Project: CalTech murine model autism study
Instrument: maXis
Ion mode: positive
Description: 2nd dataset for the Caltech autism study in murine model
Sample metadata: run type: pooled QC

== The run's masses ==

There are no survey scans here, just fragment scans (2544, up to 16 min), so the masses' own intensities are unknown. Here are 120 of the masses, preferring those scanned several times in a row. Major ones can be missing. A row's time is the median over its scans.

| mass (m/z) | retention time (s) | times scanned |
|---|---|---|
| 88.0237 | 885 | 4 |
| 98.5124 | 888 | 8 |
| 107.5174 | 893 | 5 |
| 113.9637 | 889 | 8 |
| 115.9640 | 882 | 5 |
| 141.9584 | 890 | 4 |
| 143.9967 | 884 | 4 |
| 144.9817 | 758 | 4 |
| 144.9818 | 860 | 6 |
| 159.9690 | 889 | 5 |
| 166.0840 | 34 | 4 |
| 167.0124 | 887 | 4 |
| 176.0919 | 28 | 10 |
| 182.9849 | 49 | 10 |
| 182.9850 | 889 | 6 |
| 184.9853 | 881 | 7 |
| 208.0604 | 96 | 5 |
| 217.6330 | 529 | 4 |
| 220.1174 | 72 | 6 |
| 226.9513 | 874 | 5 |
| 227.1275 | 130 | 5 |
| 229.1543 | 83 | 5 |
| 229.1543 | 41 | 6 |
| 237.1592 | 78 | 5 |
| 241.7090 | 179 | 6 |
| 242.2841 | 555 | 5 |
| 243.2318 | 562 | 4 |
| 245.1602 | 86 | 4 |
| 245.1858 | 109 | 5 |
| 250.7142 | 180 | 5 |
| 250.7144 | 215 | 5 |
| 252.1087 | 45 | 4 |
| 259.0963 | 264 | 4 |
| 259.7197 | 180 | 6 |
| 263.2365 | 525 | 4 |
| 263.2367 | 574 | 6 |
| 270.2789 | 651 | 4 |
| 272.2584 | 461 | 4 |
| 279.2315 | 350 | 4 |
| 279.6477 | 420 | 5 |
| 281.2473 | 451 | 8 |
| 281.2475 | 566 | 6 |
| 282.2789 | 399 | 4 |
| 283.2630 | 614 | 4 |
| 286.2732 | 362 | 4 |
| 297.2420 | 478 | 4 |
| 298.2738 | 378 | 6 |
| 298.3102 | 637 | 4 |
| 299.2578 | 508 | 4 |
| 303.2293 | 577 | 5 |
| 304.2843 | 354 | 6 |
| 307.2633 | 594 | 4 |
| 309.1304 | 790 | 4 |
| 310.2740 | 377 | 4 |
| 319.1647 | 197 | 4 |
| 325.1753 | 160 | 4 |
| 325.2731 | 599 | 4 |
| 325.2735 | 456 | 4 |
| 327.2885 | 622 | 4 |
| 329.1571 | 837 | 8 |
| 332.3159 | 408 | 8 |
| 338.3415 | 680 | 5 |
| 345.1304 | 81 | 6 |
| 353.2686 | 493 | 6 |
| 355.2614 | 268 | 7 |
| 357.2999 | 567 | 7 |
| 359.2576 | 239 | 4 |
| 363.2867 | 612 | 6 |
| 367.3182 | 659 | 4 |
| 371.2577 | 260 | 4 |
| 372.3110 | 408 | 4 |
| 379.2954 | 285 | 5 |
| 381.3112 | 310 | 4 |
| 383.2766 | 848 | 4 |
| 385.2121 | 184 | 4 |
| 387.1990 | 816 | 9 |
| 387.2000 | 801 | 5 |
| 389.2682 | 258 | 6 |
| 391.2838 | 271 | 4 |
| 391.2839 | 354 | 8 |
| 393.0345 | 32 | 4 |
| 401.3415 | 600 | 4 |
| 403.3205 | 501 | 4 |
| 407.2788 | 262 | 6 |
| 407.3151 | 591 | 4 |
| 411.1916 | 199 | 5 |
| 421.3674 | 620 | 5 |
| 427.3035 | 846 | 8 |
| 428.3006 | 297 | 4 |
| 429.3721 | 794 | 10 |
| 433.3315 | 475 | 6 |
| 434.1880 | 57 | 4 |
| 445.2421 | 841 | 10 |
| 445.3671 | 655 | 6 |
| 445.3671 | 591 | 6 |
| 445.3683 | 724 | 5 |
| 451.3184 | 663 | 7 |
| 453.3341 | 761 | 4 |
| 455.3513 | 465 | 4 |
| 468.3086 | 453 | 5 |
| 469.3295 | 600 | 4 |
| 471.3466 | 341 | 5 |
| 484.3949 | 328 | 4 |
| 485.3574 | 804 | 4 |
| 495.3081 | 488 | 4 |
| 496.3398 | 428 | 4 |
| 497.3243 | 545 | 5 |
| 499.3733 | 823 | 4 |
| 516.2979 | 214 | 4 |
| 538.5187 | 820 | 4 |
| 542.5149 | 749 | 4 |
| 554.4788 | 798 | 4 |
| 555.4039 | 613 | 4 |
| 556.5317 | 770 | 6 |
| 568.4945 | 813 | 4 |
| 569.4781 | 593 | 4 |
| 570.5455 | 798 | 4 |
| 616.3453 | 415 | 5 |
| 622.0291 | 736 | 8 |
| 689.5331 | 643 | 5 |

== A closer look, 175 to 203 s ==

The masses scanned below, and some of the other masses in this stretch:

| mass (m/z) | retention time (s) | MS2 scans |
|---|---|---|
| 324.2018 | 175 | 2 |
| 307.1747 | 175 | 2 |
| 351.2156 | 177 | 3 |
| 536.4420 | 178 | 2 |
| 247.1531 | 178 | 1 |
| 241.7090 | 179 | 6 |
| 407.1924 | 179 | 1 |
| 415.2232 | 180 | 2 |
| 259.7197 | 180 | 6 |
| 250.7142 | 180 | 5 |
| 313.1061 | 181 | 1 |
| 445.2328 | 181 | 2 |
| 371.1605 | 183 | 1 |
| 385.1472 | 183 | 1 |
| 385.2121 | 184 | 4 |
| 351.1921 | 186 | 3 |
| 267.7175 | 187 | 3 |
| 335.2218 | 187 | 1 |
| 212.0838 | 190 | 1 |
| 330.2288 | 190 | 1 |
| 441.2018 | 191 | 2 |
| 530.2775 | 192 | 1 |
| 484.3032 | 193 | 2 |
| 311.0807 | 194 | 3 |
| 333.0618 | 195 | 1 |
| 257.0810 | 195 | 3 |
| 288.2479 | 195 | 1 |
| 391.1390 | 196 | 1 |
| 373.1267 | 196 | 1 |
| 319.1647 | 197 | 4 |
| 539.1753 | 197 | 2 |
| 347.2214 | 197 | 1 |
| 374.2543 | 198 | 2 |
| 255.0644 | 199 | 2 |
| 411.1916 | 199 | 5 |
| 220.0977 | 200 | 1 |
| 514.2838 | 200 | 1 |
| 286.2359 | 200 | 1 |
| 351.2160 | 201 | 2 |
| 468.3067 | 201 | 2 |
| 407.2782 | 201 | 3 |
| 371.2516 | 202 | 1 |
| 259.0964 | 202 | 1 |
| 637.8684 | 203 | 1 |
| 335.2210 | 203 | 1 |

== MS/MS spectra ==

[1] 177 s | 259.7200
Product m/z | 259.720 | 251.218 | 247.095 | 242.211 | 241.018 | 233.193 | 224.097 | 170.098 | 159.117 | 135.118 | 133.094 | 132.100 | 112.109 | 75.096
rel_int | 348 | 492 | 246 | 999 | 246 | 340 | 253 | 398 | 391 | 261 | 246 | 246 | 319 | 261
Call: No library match. Formula: undetermined.

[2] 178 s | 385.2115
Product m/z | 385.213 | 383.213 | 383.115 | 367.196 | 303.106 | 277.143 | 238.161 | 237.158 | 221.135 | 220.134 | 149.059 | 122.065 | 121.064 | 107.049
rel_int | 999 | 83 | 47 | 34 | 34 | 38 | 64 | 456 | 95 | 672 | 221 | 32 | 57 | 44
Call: Composition C22H29N2O4+; not identified further.
Peaks: 107.049 = C7H7O+; 121.064 = C8H9O+; 149.059 = C9H9O2+; 220.134 = C13H18NO2+; 237.158 = C13H21N2O2+; 277.143 = C16H21O4+; 385.213 = C22H29N2O4+ precursor

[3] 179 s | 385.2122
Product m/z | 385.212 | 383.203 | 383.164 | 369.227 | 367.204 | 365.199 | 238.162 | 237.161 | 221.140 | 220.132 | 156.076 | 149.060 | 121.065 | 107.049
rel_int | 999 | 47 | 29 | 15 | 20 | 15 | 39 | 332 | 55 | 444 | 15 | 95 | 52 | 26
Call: Tentative composition C22H29N2O4+. A better scan would help confirm this.
Peaks: 107.049 = C7H7O+; 121.065 = C8H9O+; 149.060 = C9H9O2+; 220.132 = C13H18NO2+; 385.212 = C22H29N2O4+ precursor

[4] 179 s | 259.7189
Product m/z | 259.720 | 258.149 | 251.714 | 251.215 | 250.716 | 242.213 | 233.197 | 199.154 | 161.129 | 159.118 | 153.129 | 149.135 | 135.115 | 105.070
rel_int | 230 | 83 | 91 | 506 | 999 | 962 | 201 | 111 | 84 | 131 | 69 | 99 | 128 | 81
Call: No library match. Formula: undetermined.

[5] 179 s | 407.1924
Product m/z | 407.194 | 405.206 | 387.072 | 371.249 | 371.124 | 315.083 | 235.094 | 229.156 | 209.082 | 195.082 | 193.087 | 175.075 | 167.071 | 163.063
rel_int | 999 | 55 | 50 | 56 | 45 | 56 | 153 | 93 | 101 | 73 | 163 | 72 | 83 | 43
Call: Likely formula C22H28N2O4 ([M+Na]+, ion C22H28N2NaO4+). Another ion of the same compound would help confirm this.
Peaks: 163.063 = C9H9NO2+•; 175.075 = C11H11O2+; 193.087 = C11H13O3+; 209.082 = C12H12NNaO+•; 229.156 = C14H22NaO+; 235.094 = C11H16NaO4+; 407.194 = C22H28N2NaO4+ precursor

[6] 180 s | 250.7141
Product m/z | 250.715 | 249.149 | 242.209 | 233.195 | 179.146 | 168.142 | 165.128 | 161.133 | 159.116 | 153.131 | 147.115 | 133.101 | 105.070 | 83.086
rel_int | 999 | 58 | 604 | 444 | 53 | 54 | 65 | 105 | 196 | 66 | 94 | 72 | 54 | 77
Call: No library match. Formula: undetermined.

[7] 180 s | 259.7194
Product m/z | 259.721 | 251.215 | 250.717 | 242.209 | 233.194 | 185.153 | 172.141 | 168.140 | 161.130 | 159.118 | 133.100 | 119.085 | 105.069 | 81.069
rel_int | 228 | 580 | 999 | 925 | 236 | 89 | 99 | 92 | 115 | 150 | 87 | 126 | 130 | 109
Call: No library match. Formula: undetermined.

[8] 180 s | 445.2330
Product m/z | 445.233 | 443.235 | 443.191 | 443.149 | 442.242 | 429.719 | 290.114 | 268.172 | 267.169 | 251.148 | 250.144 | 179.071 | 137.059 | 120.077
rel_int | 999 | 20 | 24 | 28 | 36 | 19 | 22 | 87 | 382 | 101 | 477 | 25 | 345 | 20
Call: [M+H]+ of C24H32N2O6; best candidate, uncertain: JBIR-94, COc1cc(CCC(=O)NCCCCNC(=O)CCc2ccc(O)c(OC)c2)ccc1O. Class: Phenols.
Chance of each structure for C24H32N2O6 [M+H]+: 0.64 JBIR-94, COc1cc(CCC(=O)NCCCCNC(=O)CCc2ccc(O)c(OC)c2)ccc1O; 0.36 other
Peaks: 137.059 = C8H9O2+; 179.071 = C10H11O3+; 250.144 = C14H20NO3+; 267.169 = C14H23N2O3+; 445.233 = C24H33N2O6+ precursor

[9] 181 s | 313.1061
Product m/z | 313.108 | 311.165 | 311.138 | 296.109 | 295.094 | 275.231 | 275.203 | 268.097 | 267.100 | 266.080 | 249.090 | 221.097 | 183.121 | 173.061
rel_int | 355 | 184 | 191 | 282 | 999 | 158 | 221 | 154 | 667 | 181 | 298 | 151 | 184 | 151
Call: Tentative composition C18H17O5+.

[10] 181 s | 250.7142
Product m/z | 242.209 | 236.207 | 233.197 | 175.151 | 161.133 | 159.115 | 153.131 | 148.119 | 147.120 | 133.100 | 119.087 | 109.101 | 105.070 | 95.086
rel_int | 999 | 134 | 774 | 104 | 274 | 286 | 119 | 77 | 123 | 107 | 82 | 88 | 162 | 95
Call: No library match. Formula: undetermined.

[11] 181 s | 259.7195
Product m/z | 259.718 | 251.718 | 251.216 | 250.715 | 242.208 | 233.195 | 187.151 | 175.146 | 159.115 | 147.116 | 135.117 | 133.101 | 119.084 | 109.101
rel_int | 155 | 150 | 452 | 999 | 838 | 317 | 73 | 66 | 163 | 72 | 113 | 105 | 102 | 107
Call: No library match. Formula: undetermined.

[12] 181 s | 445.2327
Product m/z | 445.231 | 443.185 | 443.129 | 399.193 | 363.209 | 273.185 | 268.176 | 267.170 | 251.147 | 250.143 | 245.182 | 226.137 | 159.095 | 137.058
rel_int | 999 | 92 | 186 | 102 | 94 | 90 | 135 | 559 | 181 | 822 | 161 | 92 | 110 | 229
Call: Likely formula C24H32N2O6 ([M+H]+, ion C24H33N2O6+).
Chance of each structure for C24H32N2O6 [M+H]+: 0.38 JBIR-94, COc1cc(CCC(=O)NCCCCNC(=O)CCc2ccc(O)c(OC)c2)ccc1O; 0.62 other
Peaks: 250.143 = C14H20NO3+; 267.170 = C14H23N2O3+; 273.185 = C18H25O2+; 399.193 = C22H27N2O5+; 445.231 = C24H33N2O6+ precursor

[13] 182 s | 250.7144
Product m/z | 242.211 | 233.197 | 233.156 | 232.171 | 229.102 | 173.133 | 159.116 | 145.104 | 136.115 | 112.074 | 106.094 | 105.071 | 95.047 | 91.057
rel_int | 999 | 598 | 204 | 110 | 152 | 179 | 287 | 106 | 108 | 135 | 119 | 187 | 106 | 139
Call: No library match. Formula: undetermined.

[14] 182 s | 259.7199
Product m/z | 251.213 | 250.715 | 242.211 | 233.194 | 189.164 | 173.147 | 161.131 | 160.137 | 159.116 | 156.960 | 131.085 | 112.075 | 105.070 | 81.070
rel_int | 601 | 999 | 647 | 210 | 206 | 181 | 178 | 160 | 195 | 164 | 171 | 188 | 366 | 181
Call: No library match. Formula: undetermined.

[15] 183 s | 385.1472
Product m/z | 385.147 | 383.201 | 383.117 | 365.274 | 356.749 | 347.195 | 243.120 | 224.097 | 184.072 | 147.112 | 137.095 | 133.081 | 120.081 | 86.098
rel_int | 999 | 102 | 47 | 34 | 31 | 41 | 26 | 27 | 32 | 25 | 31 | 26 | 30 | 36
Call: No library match. Formula: undetermined. Small ions: 147.112 C6H15N2O2+, 120.081 C8H10N+. Commonly read as 120.081 (phenylalanine immonium), though other structures fit.

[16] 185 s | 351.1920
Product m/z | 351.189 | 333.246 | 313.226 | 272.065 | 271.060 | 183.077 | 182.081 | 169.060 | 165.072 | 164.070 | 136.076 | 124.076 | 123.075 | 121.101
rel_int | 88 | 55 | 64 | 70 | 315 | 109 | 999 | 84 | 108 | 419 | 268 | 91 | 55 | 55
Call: Tentative composition C18H27N2O5+. A better scan would help confirm this.
Peaks: 121.101 = C9H13+; 123.075 = C3H11N2O3+; 124.076 = C7H10NO+; 136.076 = C8H10NO+; 164.070 = C9H10NO2+; 169.060 = C7H9N2O3+; 182.081 = C9H12NO3+; 183.077 = C8H11N2O3+; 351.189 = C18H27N2O5+ precursor

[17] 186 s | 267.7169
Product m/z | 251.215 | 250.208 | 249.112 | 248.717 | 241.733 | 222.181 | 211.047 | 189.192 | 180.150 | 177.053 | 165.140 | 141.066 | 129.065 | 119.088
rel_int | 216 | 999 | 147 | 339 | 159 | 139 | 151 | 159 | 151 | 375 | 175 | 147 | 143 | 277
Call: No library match. Formula: undetermined.

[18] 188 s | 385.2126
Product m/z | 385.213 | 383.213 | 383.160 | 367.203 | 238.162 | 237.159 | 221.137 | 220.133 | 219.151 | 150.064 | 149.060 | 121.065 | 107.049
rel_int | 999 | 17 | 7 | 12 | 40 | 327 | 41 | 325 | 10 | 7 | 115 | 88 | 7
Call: Composition C22H29N2O4+; not identified further.
Peaks: 121.065 = C8H9O+; 149.060 = C9H9O2+; 220.133 = C13H18NO2+; 237.159 = C13H21N2O2+; 385.213 = C22H29N2O4+ precursor

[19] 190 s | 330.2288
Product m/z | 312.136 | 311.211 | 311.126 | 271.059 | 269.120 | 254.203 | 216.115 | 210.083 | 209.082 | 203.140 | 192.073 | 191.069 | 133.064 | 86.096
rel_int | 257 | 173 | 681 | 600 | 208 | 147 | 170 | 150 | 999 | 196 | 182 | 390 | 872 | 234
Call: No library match. Formula: undetermined. Small ions: 86.096 C5H12N+. Commonly read as 86.096 (leucine or isoleucine immonium), though other structures fit.

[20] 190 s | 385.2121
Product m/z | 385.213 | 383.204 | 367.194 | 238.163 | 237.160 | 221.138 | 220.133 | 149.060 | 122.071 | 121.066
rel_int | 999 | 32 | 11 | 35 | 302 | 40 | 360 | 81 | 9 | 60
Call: Composition C22H29N2O4+; not identified further.
Peaks: 149.060 = C9H9O2+; 220.133 = C13H18NO2+; 237.160 = C13H21N2O2+; 385.213 = C22H29N2O4+ precursor

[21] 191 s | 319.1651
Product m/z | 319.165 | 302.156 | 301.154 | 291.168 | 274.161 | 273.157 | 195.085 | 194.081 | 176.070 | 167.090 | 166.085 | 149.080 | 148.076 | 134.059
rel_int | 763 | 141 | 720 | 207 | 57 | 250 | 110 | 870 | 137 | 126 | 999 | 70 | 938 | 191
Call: Likely formula C17H22N2O4 ([M+H]+, ion C17H23N2O4+).
Peaks: 134.059 = C8H8NO+; 148.076 = C9H10NO+; 166.085 = C9H12NO2+; 176.070 = C10H10NO2+; 194.081 = C10H12NO3+; 301.154 = C17H21N2O3+; 319.165 = C17H23N2O4+ precursor

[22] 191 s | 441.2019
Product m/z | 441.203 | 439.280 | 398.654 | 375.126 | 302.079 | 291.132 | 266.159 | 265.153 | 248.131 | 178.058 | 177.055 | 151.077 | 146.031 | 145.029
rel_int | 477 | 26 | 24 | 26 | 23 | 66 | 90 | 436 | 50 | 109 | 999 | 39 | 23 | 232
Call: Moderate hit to Diferuloyl putrescine, COc1cc(C=CC(=O)NCCCCNC(=O)C=Cc2ccc(O)c(OC)c2)ccc1O; C24H28N2O6 as [M+H]+. The formula is firmer than the structure. Compound class: Phenols.
Peaks: 145.029 = C9H5O2+; 177.055 = C10H9O3+; 265.153 = C14H21N2O3+; 441.203 = C24H29N2O6+ precursor

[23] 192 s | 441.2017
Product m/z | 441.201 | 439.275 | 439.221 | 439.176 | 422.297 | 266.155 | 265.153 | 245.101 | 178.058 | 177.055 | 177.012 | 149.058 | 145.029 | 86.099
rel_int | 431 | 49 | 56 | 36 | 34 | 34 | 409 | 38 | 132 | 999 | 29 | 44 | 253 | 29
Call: C24H28N2O6, [M+H]+: Diferuloyl putrescine or an isomer (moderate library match). COc1cc(C=CC(=O)NCCCCNC(=O)C=Cc2ccc(O)c(OC)c2)ccc1O. Class: Benzenoids > Phenols.
Peaks: 145.029 = C9H5O2+; 177.055 = C10H9O3+; 265.153 = C14H21N2O3+; 441.201 = C24H29N2O6+ precursor

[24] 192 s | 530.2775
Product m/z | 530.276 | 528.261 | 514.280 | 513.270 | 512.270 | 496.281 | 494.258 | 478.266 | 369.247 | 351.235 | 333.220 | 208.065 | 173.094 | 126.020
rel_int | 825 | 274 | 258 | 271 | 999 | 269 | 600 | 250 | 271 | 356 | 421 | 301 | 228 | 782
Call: Composition C26H44NO8S+; not identified further.

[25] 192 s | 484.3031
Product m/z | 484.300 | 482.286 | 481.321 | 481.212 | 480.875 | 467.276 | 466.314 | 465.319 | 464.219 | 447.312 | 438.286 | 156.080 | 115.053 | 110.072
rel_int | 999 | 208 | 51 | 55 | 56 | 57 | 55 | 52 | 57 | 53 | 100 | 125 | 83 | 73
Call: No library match. Formula: undetermined. Neutral losses: NH3 to 467.276. Small ions: 156.080 C11H10N+.

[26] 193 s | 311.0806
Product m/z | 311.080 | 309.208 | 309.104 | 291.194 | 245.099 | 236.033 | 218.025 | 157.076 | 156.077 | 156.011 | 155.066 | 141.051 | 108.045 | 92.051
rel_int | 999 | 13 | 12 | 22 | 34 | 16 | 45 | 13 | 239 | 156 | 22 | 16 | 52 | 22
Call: [M+H]+ of C12H14N4O4S, probably Sulfadimethoxine, COc1cc(NS(=O)(=O)c2ccc(N)cc2)nc(OC)n1. Class: Benzene and substituted derivatives.
Chance of each structure for C12H14N4O4S [M+H]+: 0.76 Sulfadimethoxine, COc1cc(NS(=O)(=O)c2ccc(N)cc2)nc(OC)n1; 0.09 sulphamoprine, COc1cc(OC)nc(NS(=O)(=O)c2ccc(N)cc2)n1; 0.05 Sulfadoxine, COc1ncnc(NS(=O)(=O)c2ccc(N)cc2)c1OC; 0.10 other
Peaks: 108.045 = C6H6NO+; 156.011 = C6H6NO2S+ from *S(=O)(=O)c1ccc(N)cc1; 156.077 = C6H10N3O2+ from *Nc1cc(OC)nc(OC)n1; 157.076 = C10H9N2+; 218.025 = C9H6N4OS+•; 311.080 = C12H15N4O4S+ precursor

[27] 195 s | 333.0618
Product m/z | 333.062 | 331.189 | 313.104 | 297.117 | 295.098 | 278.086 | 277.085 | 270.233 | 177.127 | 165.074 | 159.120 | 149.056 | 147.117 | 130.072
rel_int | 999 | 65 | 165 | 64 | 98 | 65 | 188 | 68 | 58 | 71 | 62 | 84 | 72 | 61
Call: Appears at about the same time as scan 26, and together they fit one molecule, C12H14N4O4S, as [M+H]+ there and [M+Na]+ here. That would make the ion C12H14N4NaO4S+.

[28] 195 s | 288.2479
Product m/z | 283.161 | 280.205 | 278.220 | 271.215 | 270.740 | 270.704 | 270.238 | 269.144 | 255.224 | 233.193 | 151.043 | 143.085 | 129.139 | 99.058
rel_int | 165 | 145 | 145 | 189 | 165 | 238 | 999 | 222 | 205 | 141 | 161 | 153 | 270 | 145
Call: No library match. Formula: undetermined. Neutral losses: H2O to 270.238. Small ions: 129.139 C7H17N2+.

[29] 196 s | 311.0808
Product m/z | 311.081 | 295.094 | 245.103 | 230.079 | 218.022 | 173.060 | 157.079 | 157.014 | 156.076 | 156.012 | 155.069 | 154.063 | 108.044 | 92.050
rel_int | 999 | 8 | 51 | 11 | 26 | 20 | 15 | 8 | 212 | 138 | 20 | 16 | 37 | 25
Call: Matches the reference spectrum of Sulfadimethoxine. Formula C12H14N4O4S, ion [M+H]+, structure COc1cc(NS(=O)(=O)c2ccc(N)cc2)nc(OC)n1. Ambiguous: Sulfadoxine (COc1ncnc(NS(=O)(=O)c2ccc(N)cc2)c1OC) fits too. Compound class: Benzenoids > Benzene and substituted derivatives.
Peaks: 108.044 = C6H6NO+; 156.012 = C6H6NO2S+; 156.076 = C6H10N3O2+; 218.022 = C6H8N3O4S+; 245.103 = C12H13N4O2+; 311.081 = C12H15N4O4S+ precursor

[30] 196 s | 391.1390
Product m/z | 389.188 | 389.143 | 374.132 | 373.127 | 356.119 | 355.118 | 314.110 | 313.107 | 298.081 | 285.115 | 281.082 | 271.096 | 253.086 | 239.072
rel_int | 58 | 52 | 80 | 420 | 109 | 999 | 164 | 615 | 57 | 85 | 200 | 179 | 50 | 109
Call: Tentative composition C20H23O8+. A better scan would help confirm this.
Peaks: 253.086 = C16H13O3+; 271.096 = C16H15O4+; 313.107 = C18H17O5+; 355.118 = C20H19O6+; 373.127 = C20H21O7+

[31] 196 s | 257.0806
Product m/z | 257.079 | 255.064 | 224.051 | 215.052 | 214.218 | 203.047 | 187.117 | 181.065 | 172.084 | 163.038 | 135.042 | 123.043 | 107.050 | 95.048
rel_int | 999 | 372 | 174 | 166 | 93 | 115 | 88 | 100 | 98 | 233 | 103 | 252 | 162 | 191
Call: Likely formula C15H12O4 ([M+H]+, ion C15H13O4+).

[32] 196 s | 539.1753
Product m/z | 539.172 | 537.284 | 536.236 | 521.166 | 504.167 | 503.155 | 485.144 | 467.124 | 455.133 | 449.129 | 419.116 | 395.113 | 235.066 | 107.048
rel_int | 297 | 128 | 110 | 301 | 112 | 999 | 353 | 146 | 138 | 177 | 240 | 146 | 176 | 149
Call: Tentative composition C25H31O13+.
Peaks: 107.048 = C7H7O+; 395.113 = C22H19O7+; 419.116 = C17H23O12+; 449.129 = C18H25O13+; 455.133 = C24H23O9+; 485.144 = C25H25O10+; 503.155 = C25H27O11+; 521.166 = C25H29O12+; 539.172 = C25H31O13+ precursor

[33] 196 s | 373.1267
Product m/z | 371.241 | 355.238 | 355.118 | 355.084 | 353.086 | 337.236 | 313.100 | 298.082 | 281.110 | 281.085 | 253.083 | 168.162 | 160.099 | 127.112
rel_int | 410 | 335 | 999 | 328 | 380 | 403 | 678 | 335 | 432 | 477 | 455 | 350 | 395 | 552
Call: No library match. Formula: undetermined.

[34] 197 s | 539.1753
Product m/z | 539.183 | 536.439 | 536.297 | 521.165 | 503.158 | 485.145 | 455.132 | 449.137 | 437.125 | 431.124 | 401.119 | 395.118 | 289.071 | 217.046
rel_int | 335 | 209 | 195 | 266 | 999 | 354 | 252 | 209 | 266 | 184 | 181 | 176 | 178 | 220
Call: Formula only (level 4): C25H24F2N8O2S, [M+H]+.
Peaks: 289.071 = C16H9N4O2+; 431.124 = C20H19F2N5O2S+•; 449.137 = C23H19F2N6S+; 485.145 = C22H21F2N7O2S+•; 503.158 = C25H21F2N8S+; 521.165 = C25H23F2N8OS+; 539.183 = C25H25F2N8O2S+ precursor

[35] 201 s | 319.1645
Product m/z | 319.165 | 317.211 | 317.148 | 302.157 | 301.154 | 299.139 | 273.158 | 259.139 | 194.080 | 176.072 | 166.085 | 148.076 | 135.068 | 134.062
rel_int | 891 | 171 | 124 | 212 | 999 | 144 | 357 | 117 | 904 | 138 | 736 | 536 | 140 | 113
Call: Likely formula C17H22N2O4 ([M+H]+, ion C17H23N2O4+). A better scan would help confirm this.
Chance of each structure for C17H22N2O4 [M+H]+: 0.10 CCc1c(Cc2[nH]c(C(=O)O)c(C)c2CC)[nH]c(C(=O)O)c1C; 0.90 other
Peaks: 135.068 = C8H9NO+•; 148.076 = C9H10NO+; 166.085 = C9H12NO2+; 273.158 = C16H21N2O2+; 301.154 = C17H21N2O3+; 319.165 = C17H23N2O4+ precursor

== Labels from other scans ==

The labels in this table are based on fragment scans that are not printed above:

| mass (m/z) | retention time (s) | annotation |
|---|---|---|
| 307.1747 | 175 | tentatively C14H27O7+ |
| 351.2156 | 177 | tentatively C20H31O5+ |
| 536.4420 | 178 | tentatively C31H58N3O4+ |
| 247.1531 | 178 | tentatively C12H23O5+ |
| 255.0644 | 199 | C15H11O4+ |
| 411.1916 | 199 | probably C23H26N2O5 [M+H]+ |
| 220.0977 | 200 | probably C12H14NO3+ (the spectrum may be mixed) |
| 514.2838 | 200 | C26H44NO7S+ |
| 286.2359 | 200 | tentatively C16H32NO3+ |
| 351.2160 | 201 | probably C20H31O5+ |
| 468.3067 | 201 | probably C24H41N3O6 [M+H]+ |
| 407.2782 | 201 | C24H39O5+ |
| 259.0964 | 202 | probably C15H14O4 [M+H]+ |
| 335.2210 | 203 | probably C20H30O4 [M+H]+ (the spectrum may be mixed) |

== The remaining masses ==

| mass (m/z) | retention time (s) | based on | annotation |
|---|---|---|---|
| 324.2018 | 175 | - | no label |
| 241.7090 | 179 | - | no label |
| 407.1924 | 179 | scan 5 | probably C22H28N2O4 [M+Na]+ |
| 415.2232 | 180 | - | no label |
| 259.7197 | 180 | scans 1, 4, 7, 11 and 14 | no label |
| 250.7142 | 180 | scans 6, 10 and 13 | no label |
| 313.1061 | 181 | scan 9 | tentatively C18H17O5+ |
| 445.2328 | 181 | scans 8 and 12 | tentatively JBIR-94, C24H32N2O6 [M+H]+ |
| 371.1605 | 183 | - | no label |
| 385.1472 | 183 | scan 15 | no label |
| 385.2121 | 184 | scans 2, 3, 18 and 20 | C22H29N2O4+ |
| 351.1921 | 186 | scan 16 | tentatively C18H27N2O5+ |
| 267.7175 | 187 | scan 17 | no label |
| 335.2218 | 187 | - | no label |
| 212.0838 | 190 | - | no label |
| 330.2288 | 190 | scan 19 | no label |
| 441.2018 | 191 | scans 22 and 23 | tentatively Diferuloyl putrescine or an isomer, C24H28N2O6 [M+H]+ |
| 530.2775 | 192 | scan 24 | probably C26H44NO8S+ |
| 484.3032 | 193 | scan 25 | no label |
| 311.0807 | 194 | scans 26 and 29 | likely Sulfadimethoxine, C12H14N4O4S [M+H]+, often an added standard |
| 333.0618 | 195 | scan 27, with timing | probably [M+Na]+ of the molecule that gives 311.0807 (likely Sulfadimethoxine), often an added standard |
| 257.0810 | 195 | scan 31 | probably C15H12O4 [M+H]+ |
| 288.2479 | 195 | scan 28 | no label |
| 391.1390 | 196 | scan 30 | tentatively C20H23O8+ |
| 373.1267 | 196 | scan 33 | no label |
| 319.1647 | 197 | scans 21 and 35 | probably C17H22N2O4 [M+H]+ |
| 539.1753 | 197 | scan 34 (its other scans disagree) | probably C25H24F2N8O2S [M+H]+ |
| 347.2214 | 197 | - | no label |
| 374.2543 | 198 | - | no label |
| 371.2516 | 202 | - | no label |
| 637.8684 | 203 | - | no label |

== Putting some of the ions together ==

- At 194 s, 2 masses probably come from one molecule, likely Sulfadimethoxine (C12H14N4O4S), often an added standard: 311.0807 [M+H]+ and 333.0618 [M+Na]+.